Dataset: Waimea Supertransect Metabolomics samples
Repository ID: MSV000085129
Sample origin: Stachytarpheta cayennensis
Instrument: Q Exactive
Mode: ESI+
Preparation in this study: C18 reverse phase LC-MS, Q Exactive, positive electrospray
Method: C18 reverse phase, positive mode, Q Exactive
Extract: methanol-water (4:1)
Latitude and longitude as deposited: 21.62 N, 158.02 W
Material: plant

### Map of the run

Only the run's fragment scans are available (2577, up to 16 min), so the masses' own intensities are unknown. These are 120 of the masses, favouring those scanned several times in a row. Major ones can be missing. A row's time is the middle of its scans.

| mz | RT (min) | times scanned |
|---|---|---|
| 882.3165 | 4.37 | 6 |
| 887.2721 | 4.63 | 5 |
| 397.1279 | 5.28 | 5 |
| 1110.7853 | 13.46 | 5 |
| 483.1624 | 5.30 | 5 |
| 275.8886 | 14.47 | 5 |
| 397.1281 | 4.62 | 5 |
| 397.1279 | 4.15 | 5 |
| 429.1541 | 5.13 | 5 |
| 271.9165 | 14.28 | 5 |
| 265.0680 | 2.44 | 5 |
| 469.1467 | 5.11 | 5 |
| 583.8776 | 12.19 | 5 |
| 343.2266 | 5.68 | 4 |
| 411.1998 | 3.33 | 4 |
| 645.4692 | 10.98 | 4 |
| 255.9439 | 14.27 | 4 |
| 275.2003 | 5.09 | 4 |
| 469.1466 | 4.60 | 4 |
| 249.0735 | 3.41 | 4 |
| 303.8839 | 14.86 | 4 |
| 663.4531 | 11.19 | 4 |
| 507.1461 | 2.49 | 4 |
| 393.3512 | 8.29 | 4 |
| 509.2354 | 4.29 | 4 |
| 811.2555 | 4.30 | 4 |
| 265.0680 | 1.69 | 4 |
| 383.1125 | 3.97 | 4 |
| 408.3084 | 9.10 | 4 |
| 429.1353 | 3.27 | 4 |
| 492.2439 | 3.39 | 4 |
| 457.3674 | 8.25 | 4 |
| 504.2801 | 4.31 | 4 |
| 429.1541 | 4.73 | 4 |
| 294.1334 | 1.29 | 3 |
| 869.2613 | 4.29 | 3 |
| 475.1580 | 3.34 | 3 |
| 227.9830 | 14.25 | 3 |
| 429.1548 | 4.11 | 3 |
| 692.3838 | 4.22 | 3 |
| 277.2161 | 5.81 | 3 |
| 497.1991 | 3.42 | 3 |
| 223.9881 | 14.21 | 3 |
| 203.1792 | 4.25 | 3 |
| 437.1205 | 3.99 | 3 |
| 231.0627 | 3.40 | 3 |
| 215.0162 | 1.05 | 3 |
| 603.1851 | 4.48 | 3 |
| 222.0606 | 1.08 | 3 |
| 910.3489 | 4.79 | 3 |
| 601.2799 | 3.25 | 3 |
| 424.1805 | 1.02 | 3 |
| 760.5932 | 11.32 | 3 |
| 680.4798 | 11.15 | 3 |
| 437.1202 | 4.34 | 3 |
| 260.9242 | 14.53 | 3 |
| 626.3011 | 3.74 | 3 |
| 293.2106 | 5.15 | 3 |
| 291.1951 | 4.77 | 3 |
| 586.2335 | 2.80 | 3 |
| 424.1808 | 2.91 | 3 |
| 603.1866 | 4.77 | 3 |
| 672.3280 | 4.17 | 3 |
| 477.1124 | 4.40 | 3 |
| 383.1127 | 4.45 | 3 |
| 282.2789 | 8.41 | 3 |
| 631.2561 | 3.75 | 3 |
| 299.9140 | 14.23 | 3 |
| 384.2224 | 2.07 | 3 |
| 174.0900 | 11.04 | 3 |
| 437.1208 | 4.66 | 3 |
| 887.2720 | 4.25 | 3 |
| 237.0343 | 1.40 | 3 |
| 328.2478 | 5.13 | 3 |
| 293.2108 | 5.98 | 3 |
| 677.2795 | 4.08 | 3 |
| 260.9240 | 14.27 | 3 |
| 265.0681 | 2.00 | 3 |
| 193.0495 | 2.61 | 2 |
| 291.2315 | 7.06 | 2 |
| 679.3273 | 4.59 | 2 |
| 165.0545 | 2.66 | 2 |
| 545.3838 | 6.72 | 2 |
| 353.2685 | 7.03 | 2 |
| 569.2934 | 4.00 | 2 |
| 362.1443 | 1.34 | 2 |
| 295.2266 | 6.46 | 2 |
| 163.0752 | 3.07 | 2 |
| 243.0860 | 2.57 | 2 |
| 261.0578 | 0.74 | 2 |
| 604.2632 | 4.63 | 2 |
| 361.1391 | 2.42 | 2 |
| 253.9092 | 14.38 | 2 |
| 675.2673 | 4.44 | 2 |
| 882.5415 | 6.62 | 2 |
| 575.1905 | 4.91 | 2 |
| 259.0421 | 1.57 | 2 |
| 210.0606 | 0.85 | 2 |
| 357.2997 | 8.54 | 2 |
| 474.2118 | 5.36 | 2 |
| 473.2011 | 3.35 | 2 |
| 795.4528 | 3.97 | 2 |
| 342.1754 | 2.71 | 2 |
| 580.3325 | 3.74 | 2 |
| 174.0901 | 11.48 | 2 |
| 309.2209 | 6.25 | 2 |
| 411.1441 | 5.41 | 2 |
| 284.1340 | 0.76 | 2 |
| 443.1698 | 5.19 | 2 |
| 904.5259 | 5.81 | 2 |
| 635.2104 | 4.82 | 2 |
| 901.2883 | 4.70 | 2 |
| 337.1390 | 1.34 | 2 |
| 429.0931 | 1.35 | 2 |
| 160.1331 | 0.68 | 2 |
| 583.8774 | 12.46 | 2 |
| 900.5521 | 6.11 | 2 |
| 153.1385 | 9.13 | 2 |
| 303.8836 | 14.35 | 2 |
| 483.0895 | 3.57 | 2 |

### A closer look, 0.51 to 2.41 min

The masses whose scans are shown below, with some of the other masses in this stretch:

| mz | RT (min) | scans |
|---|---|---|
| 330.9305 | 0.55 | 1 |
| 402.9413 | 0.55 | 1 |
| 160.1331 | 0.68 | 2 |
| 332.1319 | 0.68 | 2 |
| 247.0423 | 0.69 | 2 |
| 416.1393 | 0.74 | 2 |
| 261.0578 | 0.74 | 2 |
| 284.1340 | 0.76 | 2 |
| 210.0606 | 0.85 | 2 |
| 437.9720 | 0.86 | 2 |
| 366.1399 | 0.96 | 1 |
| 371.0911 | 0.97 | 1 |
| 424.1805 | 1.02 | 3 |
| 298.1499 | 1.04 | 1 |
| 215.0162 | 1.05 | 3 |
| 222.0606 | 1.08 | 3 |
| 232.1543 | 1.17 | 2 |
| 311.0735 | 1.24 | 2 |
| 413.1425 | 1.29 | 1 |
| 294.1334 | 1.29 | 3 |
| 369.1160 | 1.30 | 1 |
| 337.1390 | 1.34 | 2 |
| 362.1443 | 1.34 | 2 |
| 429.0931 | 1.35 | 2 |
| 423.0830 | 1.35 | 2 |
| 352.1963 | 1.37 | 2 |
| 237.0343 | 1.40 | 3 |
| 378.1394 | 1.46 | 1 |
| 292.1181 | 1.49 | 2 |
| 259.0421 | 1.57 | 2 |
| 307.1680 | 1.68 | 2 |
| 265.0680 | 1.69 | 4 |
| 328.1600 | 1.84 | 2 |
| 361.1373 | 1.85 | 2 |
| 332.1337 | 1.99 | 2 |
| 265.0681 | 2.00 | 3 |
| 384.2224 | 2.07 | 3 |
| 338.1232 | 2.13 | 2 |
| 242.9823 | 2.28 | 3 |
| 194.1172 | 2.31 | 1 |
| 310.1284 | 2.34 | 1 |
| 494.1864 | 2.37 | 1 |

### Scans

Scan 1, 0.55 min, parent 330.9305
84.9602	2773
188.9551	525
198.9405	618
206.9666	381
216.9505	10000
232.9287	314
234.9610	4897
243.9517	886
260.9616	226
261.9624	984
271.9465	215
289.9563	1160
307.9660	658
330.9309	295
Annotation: Likely inorganic or metal-containing ion.

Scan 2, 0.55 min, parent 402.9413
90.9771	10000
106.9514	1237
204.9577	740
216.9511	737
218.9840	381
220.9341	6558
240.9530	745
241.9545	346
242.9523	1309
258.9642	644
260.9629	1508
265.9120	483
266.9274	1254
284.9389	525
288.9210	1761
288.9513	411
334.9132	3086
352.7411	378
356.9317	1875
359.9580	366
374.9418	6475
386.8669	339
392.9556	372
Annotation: Likely inorganic or metal-containing ion.

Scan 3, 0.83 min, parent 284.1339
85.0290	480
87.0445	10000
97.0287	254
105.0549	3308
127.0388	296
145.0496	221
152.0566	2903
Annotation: Ion C10H22NO8+, likely [M+NH4]+ of C10H18O8; structure open.
Peaks: 85.0290 C4H5O2+ | 87.0445 C4H7O2+ (C6H15NO6 lost) | 105.0549 C4H9O3+ (C6H13NO5 lost)

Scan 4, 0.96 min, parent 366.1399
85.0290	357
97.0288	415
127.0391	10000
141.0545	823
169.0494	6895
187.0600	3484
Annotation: By mass alone: 141.0545 C7H9O3+, 127.0391 C6H7O3+. Candidate ion formulas, none certain: C15H28NO5S2+, score 0.10.

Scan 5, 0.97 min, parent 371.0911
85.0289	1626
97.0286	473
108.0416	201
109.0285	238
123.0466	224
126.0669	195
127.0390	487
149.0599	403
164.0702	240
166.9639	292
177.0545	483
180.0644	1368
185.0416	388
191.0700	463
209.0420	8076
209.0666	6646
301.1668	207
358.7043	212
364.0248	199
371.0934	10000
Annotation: By mass alone: 127.0390 C6H7O3+, 97.0286 C5H5O2+, 85.0289 C4H5O2+.

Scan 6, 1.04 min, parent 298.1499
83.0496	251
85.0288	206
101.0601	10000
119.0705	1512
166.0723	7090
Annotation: Ion C11H24NO8+, likely [M+NH4]+ of C11H20O8; structure open.
Peaks: 101.0601 C5H9O2+ (C6H15NO6 lost) | 119.0705 C5H11O3+ (C6H13NO5 lost)

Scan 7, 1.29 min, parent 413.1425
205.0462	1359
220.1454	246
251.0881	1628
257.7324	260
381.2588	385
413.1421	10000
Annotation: Best ion formula, uncertain: C18H22N4NaO6+.
Peaks: 205.0462 C6H9N2O6+ | 220.1454 C12H18N3O+ (C6H4NNaO5 lost) | 251.0881 C9H14N3NaO4+• | 413.1421 precursor

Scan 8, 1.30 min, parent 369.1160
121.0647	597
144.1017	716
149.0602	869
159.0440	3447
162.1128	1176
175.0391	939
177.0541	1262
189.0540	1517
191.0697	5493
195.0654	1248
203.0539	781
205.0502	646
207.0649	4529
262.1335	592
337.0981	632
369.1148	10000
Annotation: Losses from the precursor: C6H12O6 to 189.0540. By mass alone: 162.1128 C7H16NO3+, 144.1017 C7H14NO2+, 121.0647 C8H9O+.

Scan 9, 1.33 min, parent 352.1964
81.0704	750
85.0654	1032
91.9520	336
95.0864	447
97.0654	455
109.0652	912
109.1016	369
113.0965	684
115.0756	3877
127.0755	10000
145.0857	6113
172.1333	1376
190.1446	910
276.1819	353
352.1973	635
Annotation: The ion is best explained as C15H30NO8+.
Peaks: 81.0704 C6H9+ | 85.0654 C5H9O+ | 95.0864 C7H11+ | 97.0654 C6H9O+ | 109.0652 C7H9O+ | 113.0965 C7H13O+ | 115.0756 C6H11O2+ | 127.0755 C7H11O2+ | 145.0857 C7H13O3+ | 172.1333 C9H18NO2+ (C6H12O6 lost) | 190.1446 C9H20NO3+ (C6H10O5 lost) | 352.1973 precursor

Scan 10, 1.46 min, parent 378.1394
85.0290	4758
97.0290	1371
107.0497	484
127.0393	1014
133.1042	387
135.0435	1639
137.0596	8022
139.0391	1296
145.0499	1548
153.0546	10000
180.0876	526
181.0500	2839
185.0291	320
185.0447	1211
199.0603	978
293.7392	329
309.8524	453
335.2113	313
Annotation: Ion C15H24NO10+, likely [M+NH4]+ of C15H20O10; structure open.
Peaks: 85.0290 C4H5O2+ | 97.0290 C5H5O2+ | 107.0497 C7H7O+ | 127.0393 C6H7O3+ | 135.0435 C8H7O2+ | 137.0596 C8H9O2+ | 139.0391 C7H7O3+ | 145.0499 C6H9O4+ | 153.0546 C8H9O3+ | 180.0876 C6H14NO5+ (C9H10O5 lost) | 181.0500 C9H9O4+ (C6H15NO6 lost) | 185.0447 C8H9O5+ (C7H15NO5 lost) | 199.0603 C9H11O5+ (C6H13NO5 lost)

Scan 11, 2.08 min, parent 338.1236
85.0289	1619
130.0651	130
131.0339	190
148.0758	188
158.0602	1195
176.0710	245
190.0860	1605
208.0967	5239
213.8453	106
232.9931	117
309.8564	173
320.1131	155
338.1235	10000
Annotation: Composition C16H20NO7+; not identified further.
Peaks: 85.0289 C4H5O2+ | 158.0602 C10H8NO+ (C6H12O6 lost) | 176.0710 C10H10NO2+ (C6H10O5 lost) | 190.0860 C11H12NO2+ (C5H8O5 lost) | 208.0967 C11H14NO3+ (C5H6O4 lost) | 338.1235 precursor

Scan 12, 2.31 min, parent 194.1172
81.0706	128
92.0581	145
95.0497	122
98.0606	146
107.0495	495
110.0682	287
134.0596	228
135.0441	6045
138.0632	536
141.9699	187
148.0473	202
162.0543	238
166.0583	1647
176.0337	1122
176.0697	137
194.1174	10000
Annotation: Composition C11H16NO2+; not identified further.
Peaks: 107.0495 C7H7O+ (C4H9NO lost) | 135.0441 C8H7O2+ (C3H9N lost) | 194.1174 precursor

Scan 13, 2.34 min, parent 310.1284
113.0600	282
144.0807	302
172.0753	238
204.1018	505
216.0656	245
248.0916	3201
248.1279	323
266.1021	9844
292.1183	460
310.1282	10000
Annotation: Composition C15H20NO6+; not identified further.
Peaks: 204.1018 C12H14NO2+ (C3H6O4 lost) | 248.0916 C13H14NO4+ (C2H6O2 lost) | 266.1021 C13H16NO5+ (C2H4O lost) | 292.1183 C15H18NO5+ (H2O lost) | 310.1282 precursor
Chance of each structure for C15H19NO6 [M+H]+: methyl 2-amino-3,4-bis(1,3-dioxolan-2-yl)-6-methylbenzoate, COC(=O)c1c(C)cc(C2OCCO2)c(C2OCCO2)c1N 9% | CCC1(O)c2cc3n(c(=O)c2COC1O)CCC31OCCO1 3% | other 88%

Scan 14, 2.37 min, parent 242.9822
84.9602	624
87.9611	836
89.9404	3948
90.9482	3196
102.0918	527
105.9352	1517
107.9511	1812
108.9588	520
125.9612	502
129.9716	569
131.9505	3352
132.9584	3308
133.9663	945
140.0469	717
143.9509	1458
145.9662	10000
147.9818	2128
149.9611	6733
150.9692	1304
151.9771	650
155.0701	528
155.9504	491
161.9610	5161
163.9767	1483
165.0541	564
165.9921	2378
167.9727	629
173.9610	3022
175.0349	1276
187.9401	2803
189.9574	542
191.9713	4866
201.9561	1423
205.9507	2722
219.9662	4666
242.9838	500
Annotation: Likely inorganic or metal-containing ion.

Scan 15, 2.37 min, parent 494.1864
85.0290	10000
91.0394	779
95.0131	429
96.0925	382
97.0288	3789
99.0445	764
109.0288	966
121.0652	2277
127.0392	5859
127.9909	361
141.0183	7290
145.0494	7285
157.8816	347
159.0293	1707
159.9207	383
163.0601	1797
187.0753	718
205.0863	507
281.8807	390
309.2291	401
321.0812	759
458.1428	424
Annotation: Ion C20H32NO13+, likely [M+NH4]+ of C20H28O13; structure open.
Peaks: 85.0290 C4H5O2+ | 91.0394 C3H7O3+ | 95.0131 C5H3O2+ | 97.0288 C5H5O2+ | 99.0445 C5H7O2+ | 109.0288 C6H5O2+ | 121.0652 C8H9O+ | 127.0392 C6H7O3+ | 141.0183 C6H5O4+ | 145.0494 C6H9O4+ | 159.0293 C6H7O5+ | 163.0601 C6H11O5+ | 187.0753 C12H11O2+ | 205.0863 C12H13O3+ | 321.0812 C12H17O10+ (C8H15NO3 lost)

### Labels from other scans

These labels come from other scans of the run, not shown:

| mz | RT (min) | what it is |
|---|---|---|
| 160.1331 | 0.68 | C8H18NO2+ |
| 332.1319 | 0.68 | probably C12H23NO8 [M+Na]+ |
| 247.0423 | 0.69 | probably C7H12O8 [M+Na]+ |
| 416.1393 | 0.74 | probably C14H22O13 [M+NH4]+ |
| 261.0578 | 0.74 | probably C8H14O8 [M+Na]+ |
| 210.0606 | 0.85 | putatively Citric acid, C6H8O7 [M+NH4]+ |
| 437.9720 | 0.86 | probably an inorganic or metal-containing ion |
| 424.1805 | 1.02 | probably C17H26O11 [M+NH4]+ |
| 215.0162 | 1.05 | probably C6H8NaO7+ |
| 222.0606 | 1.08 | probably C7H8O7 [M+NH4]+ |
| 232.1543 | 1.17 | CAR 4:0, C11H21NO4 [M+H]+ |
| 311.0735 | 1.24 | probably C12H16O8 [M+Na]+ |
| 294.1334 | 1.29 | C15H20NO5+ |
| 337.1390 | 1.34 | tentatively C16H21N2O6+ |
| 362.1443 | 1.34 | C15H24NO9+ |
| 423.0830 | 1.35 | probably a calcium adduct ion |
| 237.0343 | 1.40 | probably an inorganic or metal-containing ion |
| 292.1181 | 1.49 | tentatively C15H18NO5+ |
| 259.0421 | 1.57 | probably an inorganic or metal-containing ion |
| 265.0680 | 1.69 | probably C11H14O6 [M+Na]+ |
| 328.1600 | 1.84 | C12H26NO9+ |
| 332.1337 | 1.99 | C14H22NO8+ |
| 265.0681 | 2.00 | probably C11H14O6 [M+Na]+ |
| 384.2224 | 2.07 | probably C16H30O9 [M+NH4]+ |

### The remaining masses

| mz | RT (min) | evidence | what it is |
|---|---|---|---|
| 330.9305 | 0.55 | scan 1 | probably an inorganic or metal-containing ion |
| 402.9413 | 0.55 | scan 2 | probably an inorganic or metal-containing ion |
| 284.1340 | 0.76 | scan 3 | probably C10H18O8 [M+NH4]+ |
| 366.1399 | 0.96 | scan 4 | no label |
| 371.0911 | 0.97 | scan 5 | no label |
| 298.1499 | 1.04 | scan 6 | probably C11H20O8 [M+NH4]+ |
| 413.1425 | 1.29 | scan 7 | tentatively C18H22N4NaO6+ |
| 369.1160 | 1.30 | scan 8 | no label |
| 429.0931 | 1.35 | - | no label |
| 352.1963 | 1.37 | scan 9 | C15H30NO8+ |
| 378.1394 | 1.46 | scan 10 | probably C15H20O10 [M+NH4]+ |
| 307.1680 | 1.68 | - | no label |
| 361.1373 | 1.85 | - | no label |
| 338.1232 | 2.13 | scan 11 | C16H20NO7+ |
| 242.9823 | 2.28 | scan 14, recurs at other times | probably an inorganic or metal-containing ion (perhaps background, or a peak's tail) |
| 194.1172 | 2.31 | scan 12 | C11H16NO2+ |
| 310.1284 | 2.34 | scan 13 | C15H20NO6+ |
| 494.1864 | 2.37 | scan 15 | probably C20H28O13 [M+NH4]+ |